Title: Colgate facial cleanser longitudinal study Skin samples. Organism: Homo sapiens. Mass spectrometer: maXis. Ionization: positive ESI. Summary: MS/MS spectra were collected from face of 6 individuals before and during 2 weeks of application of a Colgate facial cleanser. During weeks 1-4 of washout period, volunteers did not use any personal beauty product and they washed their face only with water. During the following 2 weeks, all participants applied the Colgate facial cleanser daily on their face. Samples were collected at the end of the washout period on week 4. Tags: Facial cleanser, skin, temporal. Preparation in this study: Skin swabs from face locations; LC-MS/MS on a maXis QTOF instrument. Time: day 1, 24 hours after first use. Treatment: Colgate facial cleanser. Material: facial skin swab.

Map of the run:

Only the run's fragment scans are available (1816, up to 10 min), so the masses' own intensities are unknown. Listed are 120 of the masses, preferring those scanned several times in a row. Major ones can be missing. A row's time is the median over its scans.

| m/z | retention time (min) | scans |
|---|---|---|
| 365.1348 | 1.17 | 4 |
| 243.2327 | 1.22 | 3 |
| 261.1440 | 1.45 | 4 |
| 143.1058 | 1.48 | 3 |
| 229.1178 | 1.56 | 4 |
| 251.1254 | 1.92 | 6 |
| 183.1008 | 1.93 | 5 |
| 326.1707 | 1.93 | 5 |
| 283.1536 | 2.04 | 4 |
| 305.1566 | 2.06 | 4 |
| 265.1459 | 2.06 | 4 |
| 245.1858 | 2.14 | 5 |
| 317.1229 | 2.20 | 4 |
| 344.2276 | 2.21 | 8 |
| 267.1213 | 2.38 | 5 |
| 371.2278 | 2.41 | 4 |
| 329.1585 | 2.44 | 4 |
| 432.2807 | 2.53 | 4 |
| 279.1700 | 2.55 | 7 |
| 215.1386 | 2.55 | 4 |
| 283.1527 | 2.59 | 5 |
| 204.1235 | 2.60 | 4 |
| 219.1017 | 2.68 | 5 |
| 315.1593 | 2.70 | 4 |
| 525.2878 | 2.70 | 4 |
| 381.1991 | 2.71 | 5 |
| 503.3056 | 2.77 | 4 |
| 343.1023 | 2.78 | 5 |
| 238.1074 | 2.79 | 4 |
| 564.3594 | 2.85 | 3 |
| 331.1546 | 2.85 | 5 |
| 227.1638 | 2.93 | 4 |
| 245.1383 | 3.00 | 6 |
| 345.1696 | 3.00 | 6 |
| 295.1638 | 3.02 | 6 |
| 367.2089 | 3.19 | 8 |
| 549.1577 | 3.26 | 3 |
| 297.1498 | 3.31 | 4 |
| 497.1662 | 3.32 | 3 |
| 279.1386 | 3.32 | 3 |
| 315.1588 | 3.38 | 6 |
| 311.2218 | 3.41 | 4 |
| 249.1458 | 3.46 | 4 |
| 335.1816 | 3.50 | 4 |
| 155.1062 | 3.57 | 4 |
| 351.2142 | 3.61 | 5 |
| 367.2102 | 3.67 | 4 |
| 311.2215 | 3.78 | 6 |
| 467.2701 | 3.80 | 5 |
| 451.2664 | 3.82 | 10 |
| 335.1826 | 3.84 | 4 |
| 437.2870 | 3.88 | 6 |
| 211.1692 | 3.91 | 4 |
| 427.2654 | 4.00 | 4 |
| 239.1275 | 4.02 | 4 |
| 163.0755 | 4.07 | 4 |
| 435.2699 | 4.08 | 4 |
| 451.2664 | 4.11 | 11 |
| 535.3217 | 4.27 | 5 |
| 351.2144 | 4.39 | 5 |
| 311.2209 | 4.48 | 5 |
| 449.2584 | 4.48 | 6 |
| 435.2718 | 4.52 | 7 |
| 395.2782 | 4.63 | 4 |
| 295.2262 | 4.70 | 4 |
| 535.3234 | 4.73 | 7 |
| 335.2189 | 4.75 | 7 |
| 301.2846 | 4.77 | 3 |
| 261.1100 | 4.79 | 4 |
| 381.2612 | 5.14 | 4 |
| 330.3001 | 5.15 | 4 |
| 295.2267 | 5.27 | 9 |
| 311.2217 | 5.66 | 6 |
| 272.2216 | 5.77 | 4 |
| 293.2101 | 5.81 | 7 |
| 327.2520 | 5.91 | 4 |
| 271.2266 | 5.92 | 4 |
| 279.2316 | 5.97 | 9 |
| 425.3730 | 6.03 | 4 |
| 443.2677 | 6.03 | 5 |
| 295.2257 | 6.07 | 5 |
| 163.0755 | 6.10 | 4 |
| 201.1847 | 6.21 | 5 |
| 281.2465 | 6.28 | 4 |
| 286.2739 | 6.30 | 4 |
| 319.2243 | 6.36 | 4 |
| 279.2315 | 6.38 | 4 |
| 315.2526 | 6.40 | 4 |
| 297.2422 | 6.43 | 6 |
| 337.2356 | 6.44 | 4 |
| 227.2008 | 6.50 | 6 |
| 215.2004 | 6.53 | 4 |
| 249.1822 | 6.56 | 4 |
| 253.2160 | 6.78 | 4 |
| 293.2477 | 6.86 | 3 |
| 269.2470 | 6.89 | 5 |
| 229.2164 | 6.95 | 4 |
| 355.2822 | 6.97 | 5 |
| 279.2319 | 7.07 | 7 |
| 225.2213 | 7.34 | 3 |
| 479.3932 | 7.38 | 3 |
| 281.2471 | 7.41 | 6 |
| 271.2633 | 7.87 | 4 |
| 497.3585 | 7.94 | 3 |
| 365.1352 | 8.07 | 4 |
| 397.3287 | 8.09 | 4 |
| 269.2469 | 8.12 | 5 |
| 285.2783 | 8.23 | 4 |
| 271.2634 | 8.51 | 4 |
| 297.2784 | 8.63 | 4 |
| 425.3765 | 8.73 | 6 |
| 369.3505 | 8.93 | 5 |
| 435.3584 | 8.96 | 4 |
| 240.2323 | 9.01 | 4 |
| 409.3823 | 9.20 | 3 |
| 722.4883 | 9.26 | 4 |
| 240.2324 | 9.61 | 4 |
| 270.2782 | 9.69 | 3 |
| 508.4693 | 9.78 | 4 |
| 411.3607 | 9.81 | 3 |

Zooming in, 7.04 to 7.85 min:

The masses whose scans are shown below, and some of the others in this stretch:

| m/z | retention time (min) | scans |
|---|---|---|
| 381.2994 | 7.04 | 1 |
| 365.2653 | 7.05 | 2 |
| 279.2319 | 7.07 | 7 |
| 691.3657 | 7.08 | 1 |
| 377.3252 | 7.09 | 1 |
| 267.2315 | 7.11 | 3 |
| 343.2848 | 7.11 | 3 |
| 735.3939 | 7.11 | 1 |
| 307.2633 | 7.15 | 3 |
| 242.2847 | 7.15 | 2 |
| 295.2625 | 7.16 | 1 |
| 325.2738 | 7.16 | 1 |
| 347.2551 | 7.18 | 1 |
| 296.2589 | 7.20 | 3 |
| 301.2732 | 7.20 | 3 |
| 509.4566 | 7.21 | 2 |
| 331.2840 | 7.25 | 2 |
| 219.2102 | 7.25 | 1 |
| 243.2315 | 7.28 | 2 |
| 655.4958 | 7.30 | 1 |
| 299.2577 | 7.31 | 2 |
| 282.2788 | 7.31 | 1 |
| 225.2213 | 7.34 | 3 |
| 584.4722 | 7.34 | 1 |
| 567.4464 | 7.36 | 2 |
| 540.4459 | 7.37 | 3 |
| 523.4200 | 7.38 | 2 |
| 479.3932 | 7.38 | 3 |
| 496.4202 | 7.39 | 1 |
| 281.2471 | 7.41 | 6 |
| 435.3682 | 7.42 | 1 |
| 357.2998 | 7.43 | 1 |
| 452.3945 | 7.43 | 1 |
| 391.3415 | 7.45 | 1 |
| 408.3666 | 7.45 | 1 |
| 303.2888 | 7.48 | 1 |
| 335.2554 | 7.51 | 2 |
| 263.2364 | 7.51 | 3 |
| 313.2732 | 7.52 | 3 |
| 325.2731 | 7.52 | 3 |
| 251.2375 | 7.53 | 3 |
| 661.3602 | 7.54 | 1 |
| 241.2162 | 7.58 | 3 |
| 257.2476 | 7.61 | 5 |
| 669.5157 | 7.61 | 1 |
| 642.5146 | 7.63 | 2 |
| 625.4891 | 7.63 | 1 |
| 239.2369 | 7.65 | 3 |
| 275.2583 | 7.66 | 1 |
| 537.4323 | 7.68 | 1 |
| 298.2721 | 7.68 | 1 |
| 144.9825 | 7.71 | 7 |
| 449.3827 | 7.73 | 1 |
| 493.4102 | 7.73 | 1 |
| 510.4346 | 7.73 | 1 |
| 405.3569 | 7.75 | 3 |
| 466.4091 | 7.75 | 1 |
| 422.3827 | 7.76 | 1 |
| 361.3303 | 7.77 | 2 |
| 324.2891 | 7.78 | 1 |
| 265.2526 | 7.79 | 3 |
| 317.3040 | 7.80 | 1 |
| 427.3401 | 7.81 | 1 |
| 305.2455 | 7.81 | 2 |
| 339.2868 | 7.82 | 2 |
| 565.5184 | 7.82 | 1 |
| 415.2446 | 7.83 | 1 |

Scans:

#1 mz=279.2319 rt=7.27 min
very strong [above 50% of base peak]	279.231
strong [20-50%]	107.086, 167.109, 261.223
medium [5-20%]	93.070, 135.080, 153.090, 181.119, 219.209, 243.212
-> The ion is C18H31O2+. This scan alone may not settle the call.

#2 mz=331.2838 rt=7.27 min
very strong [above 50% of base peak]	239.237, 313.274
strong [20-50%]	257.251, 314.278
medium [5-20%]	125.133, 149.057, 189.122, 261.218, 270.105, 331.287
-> Probably MG 16:0, C19H38O4, as [M+H]+. Confidence 0.79.
Peaks:
- 331.287: C19H39O4+ precursor
- 313.274: C19H37O3+
- 239.237: C16H31O+
- 125.133: C9H17+

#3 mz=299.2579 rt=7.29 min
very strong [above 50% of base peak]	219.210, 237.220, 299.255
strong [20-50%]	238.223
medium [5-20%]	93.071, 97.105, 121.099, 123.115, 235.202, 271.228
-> The ion is C18H35O3+. This scan alone may not settle the call. Confidence 0.95.
Peaks:
- 299.255: C18H35O3+ precursor
- 271.228: C16H31O3+
- 237.220: C16H29O+
- 219.210: C16H27+
- 93.071: C7H9+

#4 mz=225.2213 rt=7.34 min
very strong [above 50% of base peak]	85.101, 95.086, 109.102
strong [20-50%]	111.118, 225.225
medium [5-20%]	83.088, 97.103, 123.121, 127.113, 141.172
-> C15H29O+; most likely C15H28O as [M+H]+. No structure assigned. This scan alone may not settle the call. Confidence 0.74.
Peaks:
- 109.102: C8H13+
- 95.086: C7H11+
- 85.101: C6H13+
Ranked candidates for C15H28O [M+H]+:
- 3S,7,11-Trimethyl-6E,10-dodecadien-1-ol, CC(C)=CCCC(C)=CCCC(C)CCO, p=7%
- not listed, p=93%

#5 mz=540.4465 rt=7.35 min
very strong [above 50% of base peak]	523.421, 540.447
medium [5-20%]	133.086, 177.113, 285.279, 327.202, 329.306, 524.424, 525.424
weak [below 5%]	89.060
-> [M+NH4]+ of C28H58O8; a weak lead is CCCCCCCCCCCCCCOCCOCCOCCOCCOCCOCCOCCO or something close to it. Confidence 0.65.
Peaks:
- 540.447: C28H62NO8+ precursor
- 523.421: C28H59O8+
- 327.202: C14H31O8+
- 285.279: C18H37O2+

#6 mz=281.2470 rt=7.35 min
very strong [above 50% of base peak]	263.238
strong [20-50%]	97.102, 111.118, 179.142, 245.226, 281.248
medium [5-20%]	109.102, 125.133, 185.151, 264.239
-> C18H33O2+; most likely C18H32O2 as [M+H]+. No structure assigned. Confidence 0.80. Class: Fatty Acyls.
Peaks:
- 281.248: C18H33O2+ precursor
- 263.238: C18H31O+
- 245.226: C18H29+
- 179.142: C12H19O+
- 125.133: C9H17+
- 109.102: C8H13+
- 97.102: C7H13+

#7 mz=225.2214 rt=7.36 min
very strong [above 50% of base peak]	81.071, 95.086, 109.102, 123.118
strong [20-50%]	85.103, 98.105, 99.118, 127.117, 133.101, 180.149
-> A weak lead: FOH 15:2, C15H28O, [M+H]+. Confidence 0.56.
Peaks:
- 109.102: C8H13+
- 99.118: C7H15+
- 95.086: C7H11+
- 81.071: C6H9+

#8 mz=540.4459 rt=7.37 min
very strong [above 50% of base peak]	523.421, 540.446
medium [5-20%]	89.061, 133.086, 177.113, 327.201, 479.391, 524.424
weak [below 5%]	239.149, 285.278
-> [M+NH4]+ of C28H58O8; a weak lead is CCCCCCCCCCCCCCOCCOCCOCCOCCOCCOCCOCCO or something close to it. Confidence 0.63.
Peaks:
- 540.446: C28H62NO8+ precursor
- 523.421: C28H59O8+
- 479.391: C26H55O7+
- 327.201: C14H31O8+
- 285.278: C18H37O2+
- 239.149: C10H23O6+

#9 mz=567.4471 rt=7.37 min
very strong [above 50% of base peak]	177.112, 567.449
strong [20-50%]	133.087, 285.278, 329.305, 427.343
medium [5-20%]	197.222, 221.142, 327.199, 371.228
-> Ion formula probably C30H63O9+.

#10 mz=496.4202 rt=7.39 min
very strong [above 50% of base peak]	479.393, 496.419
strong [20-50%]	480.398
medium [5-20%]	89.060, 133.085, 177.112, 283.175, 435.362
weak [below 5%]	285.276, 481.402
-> [M+NH4]+ of C26H54O7; a weak lead is 3,6,9,12,15,18-Hexaoxadotriacontan-1-ol, CCCCCCCCCCCCCCOCCOCCOCCOCCOCCOCCO or something close to it. Confidence 0.67. Class: Organooxygen compounds.
Peaks:
- 496.419: C26H58NO7+ precursor
- 479.393: C26H55O7+
- 283.175: C12H27O7+

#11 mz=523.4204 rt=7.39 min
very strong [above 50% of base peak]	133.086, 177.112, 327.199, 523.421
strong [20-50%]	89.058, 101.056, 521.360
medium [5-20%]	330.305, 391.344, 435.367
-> Comes out with scan 5, and the two masses fit one molecule, C28H58O8, as [M+NH4]+ there and [M+H]+ here. That would make the ion C28H59O8+.
Peaks:
- 523.421: C28H59O8+ precursor
- 435.367: C24H51O6+
- 391.344: C22H47O5+
- 327.199: C14H31O8+
Ranked candidates for C28H58O8 [M+H]+:
- CCCCCCCCCCCCCCOCCOCCOCCOCCOCCOCCOCCO, p=38%
- CC(C)(C)OCCCCCCCCCCCCOCCOCCOCCOCCOCCOCCO, p=5%
- CCCCCCCCOCCOCCOCCOCCOCCOCCOCCOCCCCCC, p=4%
- not listed, p=53%

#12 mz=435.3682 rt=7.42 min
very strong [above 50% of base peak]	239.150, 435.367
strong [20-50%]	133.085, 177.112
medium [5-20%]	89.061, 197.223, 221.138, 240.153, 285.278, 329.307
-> The ion is C24H51O6+. Confidence 0.98. Class: Organooxygen compounds.
Peaks:
- 435.367: C24H51O6+ precursor
- 329.307: C20H41O3+
- 285.278: C18H37O2+
- 239.150: C10H23O6+

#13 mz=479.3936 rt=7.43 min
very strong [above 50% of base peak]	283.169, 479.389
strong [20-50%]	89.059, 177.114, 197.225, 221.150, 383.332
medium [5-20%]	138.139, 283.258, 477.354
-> Elutes with scan 10, and the two masses fit one molecule, C26H54O7, as [M+NH4]+ there and [M+H]+ here. That would make the ion C26H55O7+.

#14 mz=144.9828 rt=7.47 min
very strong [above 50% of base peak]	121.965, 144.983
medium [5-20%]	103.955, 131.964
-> Likely chromium adduct ion: CrC2H7NO3+. Confidence 0.86.

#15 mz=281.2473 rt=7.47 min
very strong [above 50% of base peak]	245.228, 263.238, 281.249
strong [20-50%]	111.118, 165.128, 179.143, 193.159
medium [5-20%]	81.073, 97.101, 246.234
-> C18H33O2+; most likely C18H32O2 as [M+H]+. No structure assigned. Confidence 0.81.
Peaks:
- 281.249: C18H33O2+ precursor
- 263.238: C18H31O+
- 245.228: C18H29+
- 193.159: C13H21O+
- 179.143: C12H19O+
- 165.128: C11H17O+
- 111.118: C8H15+
- 97.101: C7H13+

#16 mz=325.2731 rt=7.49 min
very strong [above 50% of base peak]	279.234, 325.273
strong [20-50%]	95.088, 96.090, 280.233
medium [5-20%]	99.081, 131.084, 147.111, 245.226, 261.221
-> Ion formula probably C20H37O3+.

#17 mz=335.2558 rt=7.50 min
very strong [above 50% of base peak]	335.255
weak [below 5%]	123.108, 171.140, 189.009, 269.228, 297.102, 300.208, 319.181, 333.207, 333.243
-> Ion formula probably C21H35O3+. This scan alone may not settle the call.

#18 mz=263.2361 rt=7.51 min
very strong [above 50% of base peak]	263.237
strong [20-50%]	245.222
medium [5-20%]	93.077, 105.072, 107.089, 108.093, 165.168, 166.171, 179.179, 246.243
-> Ion formula probably C18H31O+.

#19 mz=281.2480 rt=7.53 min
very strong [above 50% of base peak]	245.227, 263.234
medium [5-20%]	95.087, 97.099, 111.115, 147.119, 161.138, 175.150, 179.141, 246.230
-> C18H33O2+; most likely C18H32O2 as [M+H]+. No structure assigned. This scan alone may not settle the call. Confidence 0.72.
Peaks:
- 263.234: C18H31O+
- 245.227: C18H29+

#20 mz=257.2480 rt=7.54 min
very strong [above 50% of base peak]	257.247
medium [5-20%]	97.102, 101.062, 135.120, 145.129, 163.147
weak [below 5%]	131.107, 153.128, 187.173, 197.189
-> Ion formula probably C16H33O2+.

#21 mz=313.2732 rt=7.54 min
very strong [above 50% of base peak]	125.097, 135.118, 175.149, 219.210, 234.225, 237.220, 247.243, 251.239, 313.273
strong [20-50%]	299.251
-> Ion formula probably C19H37O3+.

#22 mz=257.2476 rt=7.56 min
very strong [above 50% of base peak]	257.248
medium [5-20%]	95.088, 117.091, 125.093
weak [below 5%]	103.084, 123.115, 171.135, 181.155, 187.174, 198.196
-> C16H33O2+; most likely C16H32O2 as [M+H]+. No structure assigned.

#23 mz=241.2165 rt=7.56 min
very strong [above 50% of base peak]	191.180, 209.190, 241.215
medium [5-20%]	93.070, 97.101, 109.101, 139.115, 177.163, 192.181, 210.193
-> C15H29O2+; most likely C15H28O2 as [M+H]+. No structure assigned. Confidence 0.91. Class: Fatty Acyls.
Peaks:
- 241.215: C15H29O2+ precursor
- 209.190: C14H25O+
- 191.180: C14H23+
- 177.163: C13H21+
- 109.101: C8H13+
- 97.101: C7H13+
- 93.070: C7H9+

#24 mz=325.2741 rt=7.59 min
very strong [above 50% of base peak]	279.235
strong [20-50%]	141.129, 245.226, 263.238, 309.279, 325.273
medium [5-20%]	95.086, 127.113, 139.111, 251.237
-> Ion formula probably C20H37O3+.

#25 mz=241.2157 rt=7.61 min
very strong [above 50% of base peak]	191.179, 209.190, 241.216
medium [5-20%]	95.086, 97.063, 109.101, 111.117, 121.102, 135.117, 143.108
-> A weak lead: FA 14:1 methyl ester, C15H28O2, [M+H]+. Confidence 0.51.
Peaks:
- 241.216: C15H29O2+ precursor
- 209.190: C14H25O+
- 191.179: C14H23+
- 121.102: C9H13+
- 111.117: C8H15+
- 109.101: C8H13+
- 97.063: C6H9O+
- 95.086: C7H11+

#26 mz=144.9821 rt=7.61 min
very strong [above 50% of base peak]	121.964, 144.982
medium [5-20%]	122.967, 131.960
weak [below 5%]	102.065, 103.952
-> Likely inorganic or metal-containing ion. Confidence 0.80.

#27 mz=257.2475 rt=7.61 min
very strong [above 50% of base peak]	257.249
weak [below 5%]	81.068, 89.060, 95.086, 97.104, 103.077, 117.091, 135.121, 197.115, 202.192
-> C16H33O2+; most likely C16H32O2 as [M+H]+. No structure assigned.

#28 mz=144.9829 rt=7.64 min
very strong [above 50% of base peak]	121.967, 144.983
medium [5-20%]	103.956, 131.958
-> Ion formula probably C5H2N2NaS+. This scan alone may not settle the call. Some main peaks are unassigned, so the spectrum may be mixed.

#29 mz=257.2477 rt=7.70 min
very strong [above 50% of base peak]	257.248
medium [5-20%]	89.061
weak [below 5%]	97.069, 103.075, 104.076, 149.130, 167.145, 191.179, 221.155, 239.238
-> The ion is C16H33O2+.

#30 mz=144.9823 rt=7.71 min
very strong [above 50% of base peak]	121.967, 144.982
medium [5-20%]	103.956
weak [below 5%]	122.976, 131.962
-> Likely iron adduct ion: FeC3H7NO2+. Confidence 0.95.

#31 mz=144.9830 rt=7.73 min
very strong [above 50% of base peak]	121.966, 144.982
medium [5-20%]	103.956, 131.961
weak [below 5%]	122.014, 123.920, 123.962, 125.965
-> Ion formula probably C5H2N2NaS+. This scan alone may not settle the call.

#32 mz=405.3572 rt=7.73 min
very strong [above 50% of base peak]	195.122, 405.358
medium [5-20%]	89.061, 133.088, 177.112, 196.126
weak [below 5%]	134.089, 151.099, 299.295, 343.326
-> [M+H]+ of C23H48O5; a weak lead is 2-[2-[2-(2-pentadecoxyethoxy)ethoxy]ethoxy]ethanol, CCCCCCCCCCCCCCCOCCOCCOCCOCCO or something close to it. Confidence 0.65.
Peaks:
- 405.358: C23H49O5+ precursor
- 299.295: C19H39O2+
- 195.122: C8H19O5+

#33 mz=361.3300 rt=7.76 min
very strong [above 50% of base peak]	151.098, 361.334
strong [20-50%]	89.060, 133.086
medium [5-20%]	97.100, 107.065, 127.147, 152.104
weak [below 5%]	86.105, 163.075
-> Ion formula probably C21H45O4+. This scan alone may not settle the call.

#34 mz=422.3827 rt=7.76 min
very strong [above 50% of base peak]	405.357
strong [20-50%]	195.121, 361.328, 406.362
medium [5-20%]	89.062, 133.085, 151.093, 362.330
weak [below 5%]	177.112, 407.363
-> Appears at about the same time as scan 32, and the two masses fit one molecule, C23H48O5, as [M+H]+ there and [M+NH4]+ here. [M+NH4]+ of C23H48O5; a weak lead is 2-[2-[2-(2-pentadecoxyethoxy)ethoxy]ethoxy]ethanol, CCCCCCCCCCCCCCCOCCOCCOCCOCCO or something close to it. Confidence 0.61. Class: Organooxygen compounds.
Peaks:
- 405.357: C23H49O5+
- 361.328: C21H45O4+
- 195.121: C8H19O5+

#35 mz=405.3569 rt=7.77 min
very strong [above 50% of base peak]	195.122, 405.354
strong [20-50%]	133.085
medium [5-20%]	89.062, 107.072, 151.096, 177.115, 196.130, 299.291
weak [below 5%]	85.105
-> C23H49O5+; most likely C23H48O5 as [M+H]+. No structure assigned. This scan alone may not settle the call. Confidence 0.82.
Peaks:
- 405.354: C23H49O5+ precursor
- 195.122: C8H19O5+
- 151.096: C6H15O4+

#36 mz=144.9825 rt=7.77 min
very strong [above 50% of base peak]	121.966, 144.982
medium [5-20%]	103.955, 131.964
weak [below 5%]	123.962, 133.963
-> Ion formula probably C5H2N2NaS+. This scan alone may not settle the call. Some main peaks are unassigned, so the spectrum may be mixed.

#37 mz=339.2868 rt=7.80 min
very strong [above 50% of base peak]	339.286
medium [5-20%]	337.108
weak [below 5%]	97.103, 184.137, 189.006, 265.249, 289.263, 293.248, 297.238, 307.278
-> Ion formula probably C21H39O3+. This scan alone may not settle the call.

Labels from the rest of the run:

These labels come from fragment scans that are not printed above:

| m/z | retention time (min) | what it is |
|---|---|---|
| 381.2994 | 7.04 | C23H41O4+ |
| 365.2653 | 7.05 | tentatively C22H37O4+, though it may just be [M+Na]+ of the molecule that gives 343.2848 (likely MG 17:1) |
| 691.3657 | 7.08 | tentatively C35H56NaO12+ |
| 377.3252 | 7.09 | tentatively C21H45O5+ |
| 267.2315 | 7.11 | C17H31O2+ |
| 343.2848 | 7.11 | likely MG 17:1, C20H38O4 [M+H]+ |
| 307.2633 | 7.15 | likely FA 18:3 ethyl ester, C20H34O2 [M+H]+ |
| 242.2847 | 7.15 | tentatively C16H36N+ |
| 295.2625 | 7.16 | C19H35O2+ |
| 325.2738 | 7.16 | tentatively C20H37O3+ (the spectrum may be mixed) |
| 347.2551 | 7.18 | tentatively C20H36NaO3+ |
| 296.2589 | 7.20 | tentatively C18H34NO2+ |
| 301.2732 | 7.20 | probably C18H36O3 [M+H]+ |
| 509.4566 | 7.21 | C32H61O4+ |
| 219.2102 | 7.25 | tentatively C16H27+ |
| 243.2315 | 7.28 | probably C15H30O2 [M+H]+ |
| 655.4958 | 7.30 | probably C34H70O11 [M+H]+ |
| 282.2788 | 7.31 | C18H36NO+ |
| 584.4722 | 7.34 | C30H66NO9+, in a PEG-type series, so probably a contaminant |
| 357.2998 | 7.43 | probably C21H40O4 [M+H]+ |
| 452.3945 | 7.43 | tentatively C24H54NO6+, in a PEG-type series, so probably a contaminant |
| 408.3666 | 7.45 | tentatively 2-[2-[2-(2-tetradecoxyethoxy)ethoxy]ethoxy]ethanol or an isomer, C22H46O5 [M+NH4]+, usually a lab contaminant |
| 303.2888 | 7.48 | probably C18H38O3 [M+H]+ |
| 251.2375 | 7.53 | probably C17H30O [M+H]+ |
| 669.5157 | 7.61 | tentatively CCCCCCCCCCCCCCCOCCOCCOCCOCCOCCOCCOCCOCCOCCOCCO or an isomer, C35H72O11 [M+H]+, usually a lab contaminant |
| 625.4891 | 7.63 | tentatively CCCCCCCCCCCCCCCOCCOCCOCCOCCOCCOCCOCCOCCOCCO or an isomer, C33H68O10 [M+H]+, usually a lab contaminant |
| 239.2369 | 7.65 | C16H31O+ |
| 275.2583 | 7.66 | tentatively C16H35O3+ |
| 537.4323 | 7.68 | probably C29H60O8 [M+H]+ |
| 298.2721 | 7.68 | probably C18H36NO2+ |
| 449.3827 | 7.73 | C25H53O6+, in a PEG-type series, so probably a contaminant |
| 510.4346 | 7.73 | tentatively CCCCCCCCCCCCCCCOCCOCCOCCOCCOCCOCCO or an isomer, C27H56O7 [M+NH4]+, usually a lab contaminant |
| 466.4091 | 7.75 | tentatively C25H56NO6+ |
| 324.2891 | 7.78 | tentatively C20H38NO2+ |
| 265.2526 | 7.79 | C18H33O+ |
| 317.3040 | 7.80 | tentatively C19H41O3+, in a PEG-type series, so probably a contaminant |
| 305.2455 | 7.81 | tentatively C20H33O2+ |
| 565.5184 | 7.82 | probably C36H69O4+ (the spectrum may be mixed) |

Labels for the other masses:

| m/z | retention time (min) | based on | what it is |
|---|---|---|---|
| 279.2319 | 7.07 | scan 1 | probably C18H31O2+ |
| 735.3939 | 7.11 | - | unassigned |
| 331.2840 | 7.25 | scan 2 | likely MG 16:0, C19H38O4 [M+H]+ |
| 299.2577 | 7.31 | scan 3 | probably C18H35O3+ |
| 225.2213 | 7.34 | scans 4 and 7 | tentatively FOH 15:2, C15H28O [M+H]+ |
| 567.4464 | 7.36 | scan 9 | tentatively C30H63O9+, in a PEG-type series, so probably a contaminant |
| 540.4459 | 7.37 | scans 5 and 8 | tentatively CCCCCCCCCCCCCCOCCOCCOCCOCCOCCOCCOCCO or an isomer, C28H58O8 [M+NH4]+, usually a lab contaminant |
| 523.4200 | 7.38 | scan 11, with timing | probably [M+H]+ of the molecule that gives 540.4459 (tentatively CCCCCCCCCCCCCCOCCOCCOCCOCCOCCOCCOCCO or an isomer), usually a lab contaminant |
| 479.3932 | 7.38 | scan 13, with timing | probably [M+H]+ of the molecule that gives 496.4202 (tentatively 3,6,9,12,15,18-Hexaoxadotriacontan-1-ol or an isomer), usually a lab contaminant |
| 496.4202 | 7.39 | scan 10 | tentatively 3,6,9,12,15,18-Hexaoxadotriacontan-1-ol or an isomer, C26H54O7 [M+NH4]+, usually a lab contaminant |
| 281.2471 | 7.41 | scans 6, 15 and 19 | probably C18H32O2 [M+H]+ |
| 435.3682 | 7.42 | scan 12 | C24H51O6+, in a PEG-type series, so probably a contaminant |
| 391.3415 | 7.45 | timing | probably [M+H]+ of the molecule that gives 408.3666 (C22H46O5), usually a lab contaminant |
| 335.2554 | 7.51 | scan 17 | tentatively C21H35O3+ |
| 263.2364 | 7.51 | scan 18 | tentatively C18H31O+ |
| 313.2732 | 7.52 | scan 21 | tentatively C19H37O3+ |
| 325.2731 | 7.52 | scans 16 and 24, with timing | tentatively C20H37O3+, though it may just be [M+Na]+ of the molecule that gives 303.2888 (C18H38O3) |
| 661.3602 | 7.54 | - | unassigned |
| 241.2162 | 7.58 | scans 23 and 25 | tentatively FA 14:1 methyl ester, C15H28O2 [M+H]+ |
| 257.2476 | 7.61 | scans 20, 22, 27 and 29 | probably C16H32O2 [M+H]+ |
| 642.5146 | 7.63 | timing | probably [M+NH4]+ of the molecule that gives 625.4891 (tentatively CCCCCCCCCCCCCCCOCCOCCOCCOCCOCCOCCOCCOCCOCCO or an isomer), usually a lab contaminant |
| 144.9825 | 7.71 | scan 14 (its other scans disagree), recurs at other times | probably a chromium adduct ion (perhaps background, or a peak's tail) |
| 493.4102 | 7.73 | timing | probably [M+H]+ of the molecule that gives 510.4346 (tentatively CCCCCCCCCCCCCCCOCCOCCOCCOCCOCCOCCO or an isomer), usually a lab contaminant |
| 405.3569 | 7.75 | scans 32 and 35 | tentatively 2-[2-[2-(2-pentadecoxyethoxy)ethoxy]ethoxy]ethanol or an isomer, C23H48O5 [M+H]+, usually a lab contaminant |
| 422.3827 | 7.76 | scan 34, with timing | probably [M+NH4]+ of the molecule that gives 405.3569 (C23H48O5), usually a lab contaminant |
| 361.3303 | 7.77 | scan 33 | tentatively C21H45O4+, in a PEG-type series, so probably a contaminant |
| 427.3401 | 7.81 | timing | probably [M+Na]+ of the molecule that gives 405.3569 (C23H48O5), usually a lab contaminant |
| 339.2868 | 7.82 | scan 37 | tentatively C21H39O3+ |
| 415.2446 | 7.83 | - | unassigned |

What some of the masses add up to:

- At 7.37 min, 2 masses probably come from one molecule, tentatively CCCCCCCCCCCCCCOCCOCCOCCOCCOCCOCCOCCO or an isomer (C28H58O8), usually a lab contaminant: 540.4459 [M+NH4]+ and 523.4200 [M+H]+.
- At 7.39 min, 2 masses probably come from one molecule, tentatively 3,6,9,12,15,18-Hexaoxadotriacontan-1-ol or an isomer (C26H54O7), usually a lab contaminant: 496.4202 [M+NH4]+ and 479.3932 [M+H]+.
- At 7.45 min, 2 masses probably come from one molecule, tentatively 2-[2-[2-(2-tetradecoxyethoxy)ethoxy]ethoxy]ethanol or an isomer (C22H46O5), usually a lab contaminant: 408.3666 [M+NH4]+ and 391.3415 [M+H]+.
- At 7.63 min, 2 masses probably come from one molecule, tentatively CCCCCCCCCCCCCCCOCCOCCOCCOCCOCCOCCOCCOCCOCCO or an isomer (C33H68O10), usually a lab contaminant: 625.4891 [M+H]+ and 642.5146 [M+NH4]+.
- At 7.73 min, 2 masses probably come from one molecule, tentatively CCCCCCCCCCCCCCCOCCOCCOCCOCCOCCOCCO or an isomer (C27H56O7), usually a lab contaminant: 510.4346 [M+NH4]+ and 493.4102 [M+H]+.
- At 7.75 min, 3 masses probably come from one molecule, tentatively 2-[2-[2-(2-pentadecoxyethoxy)ethoxy]ethoxy]ethanol or an isomer (C23H48O5), usually a lab contaminant: 405.3569 [M+H]+, 427.3401 [M+Na]+ and 422.3827 [M+NH4]+.